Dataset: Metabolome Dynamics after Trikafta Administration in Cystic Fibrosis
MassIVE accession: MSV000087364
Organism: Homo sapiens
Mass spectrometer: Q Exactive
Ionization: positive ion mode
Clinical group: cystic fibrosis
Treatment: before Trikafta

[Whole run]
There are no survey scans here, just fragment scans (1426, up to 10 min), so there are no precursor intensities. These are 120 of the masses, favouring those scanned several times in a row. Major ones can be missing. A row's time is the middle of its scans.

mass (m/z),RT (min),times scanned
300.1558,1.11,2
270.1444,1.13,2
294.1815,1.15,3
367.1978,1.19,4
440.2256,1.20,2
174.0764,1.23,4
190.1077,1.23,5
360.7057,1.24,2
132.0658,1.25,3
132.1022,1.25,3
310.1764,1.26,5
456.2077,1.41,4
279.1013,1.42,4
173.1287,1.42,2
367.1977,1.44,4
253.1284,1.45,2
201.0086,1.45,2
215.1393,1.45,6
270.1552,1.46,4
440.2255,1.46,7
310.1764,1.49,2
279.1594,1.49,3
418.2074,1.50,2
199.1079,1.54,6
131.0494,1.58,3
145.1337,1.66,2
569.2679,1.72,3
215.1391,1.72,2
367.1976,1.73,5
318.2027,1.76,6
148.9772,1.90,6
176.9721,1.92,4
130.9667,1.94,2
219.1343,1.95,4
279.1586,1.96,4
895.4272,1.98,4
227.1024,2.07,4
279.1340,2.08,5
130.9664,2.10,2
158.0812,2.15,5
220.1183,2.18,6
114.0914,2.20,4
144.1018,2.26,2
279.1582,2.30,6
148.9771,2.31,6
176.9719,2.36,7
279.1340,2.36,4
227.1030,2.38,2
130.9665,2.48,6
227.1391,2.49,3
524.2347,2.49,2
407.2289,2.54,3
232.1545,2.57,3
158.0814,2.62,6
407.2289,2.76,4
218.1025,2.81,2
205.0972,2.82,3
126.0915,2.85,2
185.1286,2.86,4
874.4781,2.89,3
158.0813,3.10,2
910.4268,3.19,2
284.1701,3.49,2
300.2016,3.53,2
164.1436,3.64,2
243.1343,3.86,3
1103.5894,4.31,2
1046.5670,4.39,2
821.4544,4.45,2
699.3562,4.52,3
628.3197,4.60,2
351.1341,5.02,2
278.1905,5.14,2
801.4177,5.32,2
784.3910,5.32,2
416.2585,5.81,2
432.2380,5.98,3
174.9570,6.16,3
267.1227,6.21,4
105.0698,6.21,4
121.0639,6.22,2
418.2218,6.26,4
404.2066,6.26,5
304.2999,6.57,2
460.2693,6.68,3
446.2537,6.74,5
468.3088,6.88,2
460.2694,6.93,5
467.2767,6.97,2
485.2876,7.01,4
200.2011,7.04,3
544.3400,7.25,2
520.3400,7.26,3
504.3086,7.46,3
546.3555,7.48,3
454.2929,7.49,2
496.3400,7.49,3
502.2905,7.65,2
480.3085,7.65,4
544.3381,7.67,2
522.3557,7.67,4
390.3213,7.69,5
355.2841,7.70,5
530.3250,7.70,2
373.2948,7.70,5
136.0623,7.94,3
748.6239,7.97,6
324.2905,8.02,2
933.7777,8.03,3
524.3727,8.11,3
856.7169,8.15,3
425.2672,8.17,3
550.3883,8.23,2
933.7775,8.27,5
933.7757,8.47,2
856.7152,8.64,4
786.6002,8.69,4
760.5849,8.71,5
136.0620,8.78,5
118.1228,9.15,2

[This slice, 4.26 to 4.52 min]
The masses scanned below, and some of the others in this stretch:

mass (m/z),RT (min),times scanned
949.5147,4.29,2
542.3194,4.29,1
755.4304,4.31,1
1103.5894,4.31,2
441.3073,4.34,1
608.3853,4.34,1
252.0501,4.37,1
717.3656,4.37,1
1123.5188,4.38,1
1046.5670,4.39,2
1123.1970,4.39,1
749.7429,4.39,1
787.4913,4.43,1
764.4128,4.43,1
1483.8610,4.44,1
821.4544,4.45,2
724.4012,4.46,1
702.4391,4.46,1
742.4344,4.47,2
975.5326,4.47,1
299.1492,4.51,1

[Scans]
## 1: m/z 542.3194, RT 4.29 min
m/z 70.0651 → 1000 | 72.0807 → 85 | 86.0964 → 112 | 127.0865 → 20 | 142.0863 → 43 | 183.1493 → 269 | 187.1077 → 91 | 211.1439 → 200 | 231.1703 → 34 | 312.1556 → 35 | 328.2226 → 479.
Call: Ion C25H44N5O8+, likely [M+H]+ of C25H43N5O8; structure open. Estimated probability 1.00. Likely class: Polypeptides.
Possible structures for C25H43N5O8 [M+H]+ (probability): CC(C)CC(NC(=O)C1CCCN1C(=O)C(NC(=O)C(N)CC(=O)O)C(C)C)C(=O)NC(C(=O)O)C(C)C (in silico): 0.14; CCC(C)C(NC(=O)C1CCCN1C(=O)C(NC(=O)C(N)CC(=O)O)C(C)C)C(=O)NC(C(=O)O)C(C)C (in silico): 0.06; other: 0.80
Peaks: 70.0651 = C4H8N+; 72.0807 = C4H10N+; 86.0964 = C5H12N+; 142.0863 = C7H12NO2+; 183.1493 = C10H19N2O+; 187.1077 = C8H15N2O3+; 211.1439 = C11H19N2O2+; 328.2226 = C16H30N3O4+

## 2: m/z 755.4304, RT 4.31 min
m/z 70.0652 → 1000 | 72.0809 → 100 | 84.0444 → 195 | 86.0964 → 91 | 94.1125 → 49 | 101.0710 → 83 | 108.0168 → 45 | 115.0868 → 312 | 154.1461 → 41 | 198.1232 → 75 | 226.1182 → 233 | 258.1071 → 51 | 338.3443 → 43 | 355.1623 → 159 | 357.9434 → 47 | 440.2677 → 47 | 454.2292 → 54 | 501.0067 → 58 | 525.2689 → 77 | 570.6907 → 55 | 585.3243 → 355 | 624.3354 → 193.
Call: Ion C34H59N8O11+, likely [M+H]+ of C34H58N8O11; structure open. Estimated probability 0.92.
Peaks: 70.0652 = C4H8N+; 72.0809 = C4H10N+; 84.0444 = C4H6NO+; 86.0964 = C5H12N+; 101.0710 = C4H9N2O+; 115.0868 = C5H11N2O+; 198.1232 = C9H16N3O2+; 226.1182 = C10H16N3O3+

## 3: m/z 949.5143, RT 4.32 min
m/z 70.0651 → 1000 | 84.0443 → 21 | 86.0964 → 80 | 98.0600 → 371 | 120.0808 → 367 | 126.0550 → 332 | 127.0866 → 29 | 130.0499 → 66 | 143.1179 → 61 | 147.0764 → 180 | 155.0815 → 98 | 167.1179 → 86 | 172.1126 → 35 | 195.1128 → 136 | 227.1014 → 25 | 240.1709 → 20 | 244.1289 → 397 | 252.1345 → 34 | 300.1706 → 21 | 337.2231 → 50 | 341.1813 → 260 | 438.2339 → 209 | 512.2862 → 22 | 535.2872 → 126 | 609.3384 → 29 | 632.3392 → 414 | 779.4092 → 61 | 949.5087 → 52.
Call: Ion formula probably C47H69N10O11+. Estimated probability 0.54.
Peaks: 70.0651 = C4H8N+; 86.0964 = C5H12N+; 98.0600 = C5H8NO+; 120.0808 = C8H10N+; 126.0550 = C6H8NO2+; 130.0499 = C5H8NO3+; 143.1179 = C7H15N2O+; 147.0764 = C5H11N2O3+; 155.0815 = C7H11N2O2+; 167.1179 = C9H15N2O+; 195.1128 = C10H15N2O2+; 244.1289 = C10H18N3O4+; 949.5087 = C47H69N10O11+ (precursor)

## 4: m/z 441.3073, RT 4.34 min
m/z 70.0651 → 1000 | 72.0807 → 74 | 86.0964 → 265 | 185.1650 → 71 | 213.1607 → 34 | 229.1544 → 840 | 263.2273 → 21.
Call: Ion C22H41N4O5+, likely [M+H]+ of C22H40N4O5; structure open. Estimated probability 0.99.
Possible structures for C22H40N4O5 [M+H]+ (probability): CCC(C)C(N)C(=O)NC(C(=O)N1CCCC1C(=O)NC(C(=O)O)C(C)CC)C(C)C (in silico): 0.13; other: 0.87
Peaks: 70.0651 = C4H8N+; 72.0807 = C4H10N+; 86.0964 = C5H12N+; 185.1650 = C10H21N2O+; 229.1544 = C11H21N2O3+

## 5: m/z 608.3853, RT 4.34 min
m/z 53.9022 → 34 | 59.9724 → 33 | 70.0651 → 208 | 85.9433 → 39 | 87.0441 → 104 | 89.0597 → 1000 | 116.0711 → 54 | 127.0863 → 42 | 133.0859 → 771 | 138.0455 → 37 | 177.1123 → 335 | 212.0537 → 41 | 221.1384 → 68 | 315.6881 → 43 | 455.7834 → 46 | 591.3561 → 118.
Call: Ion formula C26H58NO14+; adduct and structure open. Estimated probability 0.99. Likely class: Organooxygen compounds.
Peaks: 87.0441 = C4H7O2+; 89.0597 = C4H9O2+; 133.0859 = C6H13O3+; 177.1123 = C8H17O4+; 221.1384 = C10H21O5+; 591.3561 = C26H55O14+ loss of NH3

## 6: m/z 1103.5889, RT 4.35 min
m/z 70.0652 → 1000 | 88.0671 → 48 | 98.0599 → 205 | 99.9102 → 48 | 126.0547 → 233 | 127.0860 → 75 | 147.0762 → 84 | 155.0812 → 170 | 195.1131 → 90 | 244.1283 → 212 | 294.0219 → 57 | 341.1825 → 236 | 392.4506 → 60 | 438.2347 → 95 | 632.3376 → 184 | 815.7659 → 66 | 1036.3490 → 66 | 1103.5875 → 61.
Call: Small ions: 147.0762 C5H11N2O3+, 98.0599 C5H8NO+, 70.0652 C4H8N+. Often a marker: 70.0652 (proline immonium); isomers are possible.

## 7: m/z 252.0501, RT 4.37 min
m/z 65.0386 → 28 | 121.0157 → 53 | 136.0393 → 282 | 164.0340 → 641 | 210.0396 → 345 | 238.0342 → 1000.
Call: Ion formula probably C11H10NO6+. Estimated probability 0.72.
Possible structures (probability): dimethyl 4-methoxy-5-nitrobenzene-1,2-dicarboxylate, COC(=O)c1cc(OC)c([N+](=O)[O-])cc1C(=O)OC as [M+H-H2O]+: 0.16; methyl 8-methoxy-2,3-dioxo-4H-1,4-benzoxazine-6-carboxylate, COC(=O)c1cc(OC)c2oc(=O)c(=O)[nH]c2c1 as [M+H]+: 0.04; other: 0.80
Peaks: 136.0393 = C7H6NO2+; 164.0340 = C8H6NO3+ loss of C3H4O3; 210.0396 = C9H8NO5+ loss of C2H2O; 238.0342 = C10H8NO6+ loss of CH2

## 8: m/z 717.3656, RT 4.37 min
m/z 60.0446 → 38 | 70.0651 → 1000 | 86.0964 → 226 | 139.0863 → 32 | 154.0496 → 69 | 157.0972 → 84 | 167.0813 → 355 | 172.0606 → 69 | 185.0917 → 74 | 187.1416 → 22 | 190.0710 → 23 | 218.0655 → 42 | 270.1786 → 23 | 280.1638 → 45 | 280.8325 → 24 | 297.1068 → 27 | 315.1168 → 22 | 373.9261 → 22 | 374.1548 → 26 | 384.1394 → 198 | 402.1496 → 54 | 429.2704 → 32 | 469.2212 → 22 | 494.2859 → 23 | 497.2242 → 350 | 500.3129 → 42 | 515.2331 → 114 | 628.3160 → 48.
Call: Ion formula probably C31H53N6O13+. This ion alone may not settle the call. Estimated probability 0.55.
Peaks: 70.0651 = C4H8N+; 86.0964 = C5H12N+; 154.0496 = C7H8NO3+; 157.0972 = C7H13N2O2+; 167.0813 = C8H11N2O2+; 172.0606 = C7H10NO4+; 185.0917 = C8H13N2O3+; 218.0655 = C8H12NO6+; 402.1496 = C16H24N3O9+; 500.3129 = C28H42N3O5+; 628.3160 = C28H46N5O11+ loss of C3H7NO2

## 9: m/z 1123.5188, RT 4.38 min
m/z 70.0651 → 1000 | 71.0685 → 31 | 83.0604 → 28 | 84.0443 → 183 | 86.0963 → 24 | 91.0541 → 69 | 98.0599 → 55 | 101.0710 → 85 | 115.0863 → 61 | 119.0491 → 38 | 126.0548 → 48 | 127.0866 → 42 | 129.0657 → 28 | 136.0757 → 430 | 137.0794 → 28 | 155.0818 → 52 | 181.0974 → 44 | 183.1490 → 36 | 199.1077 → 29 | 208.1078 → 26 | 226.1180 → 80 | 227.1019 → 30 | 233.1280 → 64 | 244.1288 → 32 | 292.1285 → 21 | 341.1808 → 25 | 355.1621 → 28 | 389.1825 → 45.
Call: Small ions: 155.0818 C7H11N2O2+, 136.0757 C8H10NO+, 115.0863 C5H11N2O+, 101.0710 C4H9N2O+, 98.0599 C5H8NO+, 91.0541 C7H7+, 84.0443 C4H6NO+, 70.0651 C4H8N+. Often a marker: 136.0757 (tyrosine immonium), 84.0443 (glutamate or glutamine fragment), 70.0651 (proline immonium); isomers are possible.

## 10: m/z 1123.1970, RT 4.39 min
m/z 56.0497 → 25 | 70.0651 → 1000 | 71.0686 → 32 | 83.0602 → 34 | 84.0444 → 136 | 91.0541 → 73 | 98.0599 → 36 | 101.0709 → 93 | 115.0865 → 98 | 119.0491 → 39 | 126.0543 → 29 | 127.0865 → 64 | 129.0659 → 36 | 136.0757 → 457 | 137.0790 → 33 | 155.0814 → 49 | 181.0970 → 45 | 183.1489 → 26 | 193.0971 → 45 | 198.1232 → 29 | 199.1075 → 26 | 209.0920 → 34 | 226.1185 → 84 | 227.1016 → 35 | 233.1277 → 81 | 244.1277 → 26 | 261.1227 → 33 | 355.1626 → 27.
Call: Small ions: 136.0757 C8H10NO+, 127.0865 C6H11N2O+, 115.0865 C5H11N2O+, 101.0709 C4H9N2O+, 91.0541 C7H7+, 84.0444 C4H6NO+, 70.0651 C4H8N+. Often a marker: 136.0757 (tyrosine immonium), 70.0651 (proline immonium); isomers are possible.

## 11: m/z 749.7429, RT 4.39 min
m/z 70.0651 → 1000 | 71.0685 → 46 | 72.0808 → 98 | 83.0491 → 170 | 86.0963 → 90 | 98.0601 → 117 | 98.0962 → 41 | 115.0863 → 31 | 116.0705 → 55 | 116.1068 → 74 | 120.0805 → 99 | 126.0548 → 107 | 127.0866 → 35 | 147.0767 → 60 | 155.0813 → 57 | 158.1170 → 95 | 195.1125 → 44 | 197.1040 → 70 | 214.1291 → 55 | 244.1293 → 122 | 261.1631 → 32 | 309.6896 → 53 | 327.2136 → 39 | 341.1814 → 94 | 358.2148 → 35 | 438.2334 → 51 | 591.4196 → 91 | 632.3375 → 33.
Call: Small ions: 147.0767 C5H11N2O3+, 126.0548 C6H8NO2+, 120.0805 C8H10N+, 116.0705 C5H10NO2+, 98.0601 C5H8NO+, 86.0963 C5H12N+, 83.0491 C5H7O+, 72.0808 C4H10N+, 70.0651 C4H8N+. Often a marker: 70.0651 (proline immonium); isomers are possible.

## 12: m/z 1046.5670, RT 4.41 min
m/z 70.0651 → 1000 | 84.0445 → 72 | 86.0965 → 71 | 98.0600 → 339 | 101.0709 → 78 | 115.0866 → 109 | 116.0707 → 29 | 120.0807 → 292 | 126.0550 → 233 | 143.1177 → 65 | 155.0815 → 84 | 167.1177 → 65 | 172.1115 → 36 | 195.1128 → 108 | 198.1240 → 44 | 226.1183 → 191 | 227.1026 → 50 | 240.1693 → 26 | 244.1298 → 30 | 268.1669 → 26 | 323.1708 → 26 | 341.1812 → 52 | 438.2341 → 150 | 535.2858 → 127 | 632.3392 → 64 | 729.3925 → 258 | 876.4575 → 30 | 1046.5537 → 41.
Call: Small ions: 155.0815 C7H11N2O2+, 143.1177 C7H15N2O+, 126.0550 C6H8NO2+, 120.0807 C8H10N+, 115.0866 C5H11N2O+, 101.0709 C4H9N2O+, 98.0600 C5H8NO+, 86.0965 C5H12N+, 84.0445 C4H6NO+, 70.0651 C4H8N+. Often a marker: 120.0807 (phenylalanine immonium), 70.0651 (proline immonium); isomers are possible.

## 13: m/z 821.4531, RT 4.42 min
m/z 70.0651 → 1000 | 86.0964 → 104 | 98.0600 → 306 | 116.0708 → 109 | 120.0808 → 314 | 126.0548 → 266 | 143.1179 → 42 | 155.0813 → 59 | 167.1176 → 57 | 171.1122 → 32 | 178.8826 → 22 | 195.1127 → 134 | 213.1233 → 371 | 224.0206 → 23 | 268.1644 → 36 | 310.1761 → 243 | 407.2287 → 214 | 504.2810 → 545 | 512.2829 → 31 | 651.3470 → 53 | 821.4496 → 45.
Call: Ion C42H61N8O9+, likely [M+H]+ of C42H60N8O9; structure open. Estimated probability 0.83. Likely class: Polypeptides.
Peaks: 70.0651 = C4H8N+; 86.0964 = C5H12N+; 98.0600 = C5H8NO+; 116.0708 = C5H10NO2+; 120.0808 = C8H10N+; 126.0548 = C6H8NO2+; 143.1179 = C7H15N2O+; 155.0813 = C7H11N2O2+; 167.1176 = C9H15N2O+; 195.1127 = C10H15N2O2+; 213.1233 = C10H17N2O3+; 504.2810 = C25H38N5O6+; 821.4496 = C42H61N8O9+ (precursor)

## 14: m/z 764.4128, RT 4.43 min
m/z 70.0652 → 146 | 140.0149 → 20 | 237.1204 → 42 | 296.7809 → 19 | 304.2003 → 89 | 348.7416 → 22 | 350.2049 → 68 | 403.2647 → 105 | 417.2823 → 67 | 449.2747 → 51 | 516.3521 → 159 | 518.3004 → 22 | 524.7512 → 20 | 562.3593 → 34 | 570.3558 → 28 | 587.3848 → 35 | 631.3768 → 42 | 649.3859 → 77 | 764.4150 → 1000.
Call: Ion C34H59N7NaO11+, likely [M+Na]+ of C34H59N7O11; structure open. Estimated probability 0.78.
Peaks: 70.0652 = C4H8N+; 304.2003 = C15H27N3NaO2+; 518.3004 = C31H40N3O4+; 587.3848 = C25H55N4O11+; 764.4150 = C34H59N7NaO11+ (precursor)

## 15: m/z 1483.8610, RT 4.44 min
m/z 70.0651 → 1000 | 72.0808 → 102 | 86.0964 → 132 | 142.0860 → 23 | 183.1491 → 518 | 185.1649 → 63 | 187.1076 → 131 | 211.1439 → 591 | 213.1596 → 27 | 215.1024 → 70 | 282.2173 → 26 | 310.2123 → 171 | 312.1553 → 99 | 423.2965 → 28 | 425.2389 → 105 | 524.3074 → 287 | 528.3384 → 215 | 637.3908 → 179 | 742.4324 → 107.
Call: Ion C68H119N14O22+, likely [2M+H]+ of C34H59N7O11; structure open. This ion alone may not settle the call. Estimated probability 0.72.
Peaks: 70.0651 = C4H8N+; 72.0808 = C4H10N+; 86.0964 = C5H12N+; 183.1491 = C10H19N2O+; 185.1649 = C10H21N2O+; 187.1076 = C8H15N2O3+; 211.1439 = C11H19N2O2+; 215.1024 = C9H15N2O4+; 310.2123 = C16H28N3O3+

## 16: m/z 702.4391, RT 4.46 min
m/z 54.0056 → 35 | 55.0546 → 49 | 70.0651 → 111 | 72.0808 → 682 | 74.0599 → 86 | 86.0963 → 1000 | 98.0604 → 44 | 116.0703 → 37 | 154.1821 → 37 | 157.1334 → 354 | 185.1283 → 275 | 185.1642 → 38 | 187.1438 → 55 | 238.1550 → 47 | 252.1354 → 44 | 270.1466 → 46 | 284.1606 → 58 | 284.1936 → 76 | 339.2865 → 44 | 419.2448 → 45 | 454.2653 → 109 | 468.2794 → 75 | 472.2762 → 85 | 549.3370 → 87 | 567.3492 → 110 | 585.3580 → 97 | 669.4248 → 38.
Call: Small ions: 157.1334 C8H17N2O+, 86.0963 C5H12N+, 74.0599 C3H8NO+, 72.0808 C4H10N+, 70.0651 C4H8N+. Often a marker: 86.0963 (leucine or isoleucine immonium); isomers are possible.

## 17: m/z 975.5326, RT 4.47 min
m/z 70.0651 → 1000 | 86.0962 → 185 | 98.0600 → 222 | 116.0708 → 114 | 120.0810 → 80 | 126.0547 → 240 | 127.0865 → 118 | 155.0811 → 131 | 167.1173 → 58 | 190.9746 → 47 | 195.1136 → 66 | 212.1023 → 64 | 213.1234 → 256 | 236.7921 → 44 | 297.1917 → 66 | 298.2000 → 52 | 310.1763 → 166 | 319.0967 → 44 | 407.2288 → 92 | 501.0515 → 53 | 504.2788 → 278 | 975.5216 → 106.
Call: Small ions: 127.0865 C6H11N2O+, 120.0810 C8H10N+, 116.0708 C5H10NO2+, 98.0600 C5H8NO+, 86.0962 C5H12N+, 70.0651 C4H8N+. Often a marker: 86.0962 (leucine or isoleucine immonium), 70.0651 (proline immonium); isomers are possible.

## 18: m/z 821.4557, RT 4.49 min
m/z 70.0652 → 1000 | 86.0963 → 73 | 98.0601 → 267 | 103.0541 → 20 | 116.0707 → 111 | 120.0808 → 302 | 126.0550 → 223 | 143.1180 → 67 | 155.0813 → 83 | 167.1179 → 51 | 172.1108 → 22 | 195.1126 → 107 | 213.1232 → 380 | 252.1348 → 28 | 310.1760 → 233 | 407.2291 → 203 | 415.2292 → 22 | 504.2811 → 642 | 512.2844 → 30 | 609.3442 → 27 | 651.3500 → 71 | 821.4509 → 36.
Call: Ion C42H61N8O9+, likely [M+H]+ of C42H60N8O9; structure open. Estimated probability 0.82. Likely class: Polypeptides.
Peaks: 70.0652 = C4H8N+; 86.0963 = C5H12N+; 98.0601 = C5H8NO+; 116.0707 = C5H10NO2+; 120.0808 = C8H10N+; 126.0550 = C6H8NO2+; 143.1180 = C7H15N2O+; 155.0813 = C7H11N2O2+; 167.1179 = C9H15N2O+; 195.1126 = C10H15N2O2+; 213.1232 = C10H17N2O3+; 504.2811 = C25H38N5O6+; 821.4509 = C42H61N8O9+ (precursor)

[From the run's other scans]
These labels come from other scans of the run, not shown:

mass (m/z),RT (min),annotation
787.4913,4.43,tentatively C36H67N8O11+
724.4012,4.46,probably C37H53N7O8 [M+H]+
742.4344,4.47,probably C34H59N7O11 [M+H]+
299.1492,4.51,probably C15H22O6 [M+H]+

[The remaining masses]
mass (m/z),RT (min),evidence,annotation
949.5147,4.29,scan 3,tentatively C47H69N10O11+
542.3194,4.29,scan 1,probably C25H43N5O8 [M+H]+
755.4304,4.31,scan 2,probably C34H58N8O11 [M+H]+
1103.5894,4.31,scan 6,not assigned
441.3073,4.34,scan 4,probably C22H40N4O5 [M+H]+
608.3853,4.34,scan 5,C26H58NO14+
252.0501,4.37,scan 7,tentatively C11H10NO6+
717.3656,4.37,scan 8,tentatively C31H53N6O13+
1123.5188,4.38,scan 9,not assigned
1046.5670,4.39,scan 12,not assigned
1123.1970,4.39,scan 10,not assigned
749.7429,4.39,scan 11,not assigned
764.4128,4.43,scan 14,probably C34H59N7O11 [M+Na]+
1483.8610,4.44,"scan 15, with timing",probably [2M+H]+ of the molecule that gives 742.4344 (C34H59N7O11)
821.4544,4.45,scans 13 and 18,probably C42H60N8O9 [M+H]+
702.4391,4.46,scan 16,not assigned
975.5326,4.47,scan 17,not assigned

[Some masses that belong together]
- At 4.47 min, 2 masses probably come from one molecule, C34H59N7O11: 742.4344 [M+H]+ and 1483.8610 [2M+H]+.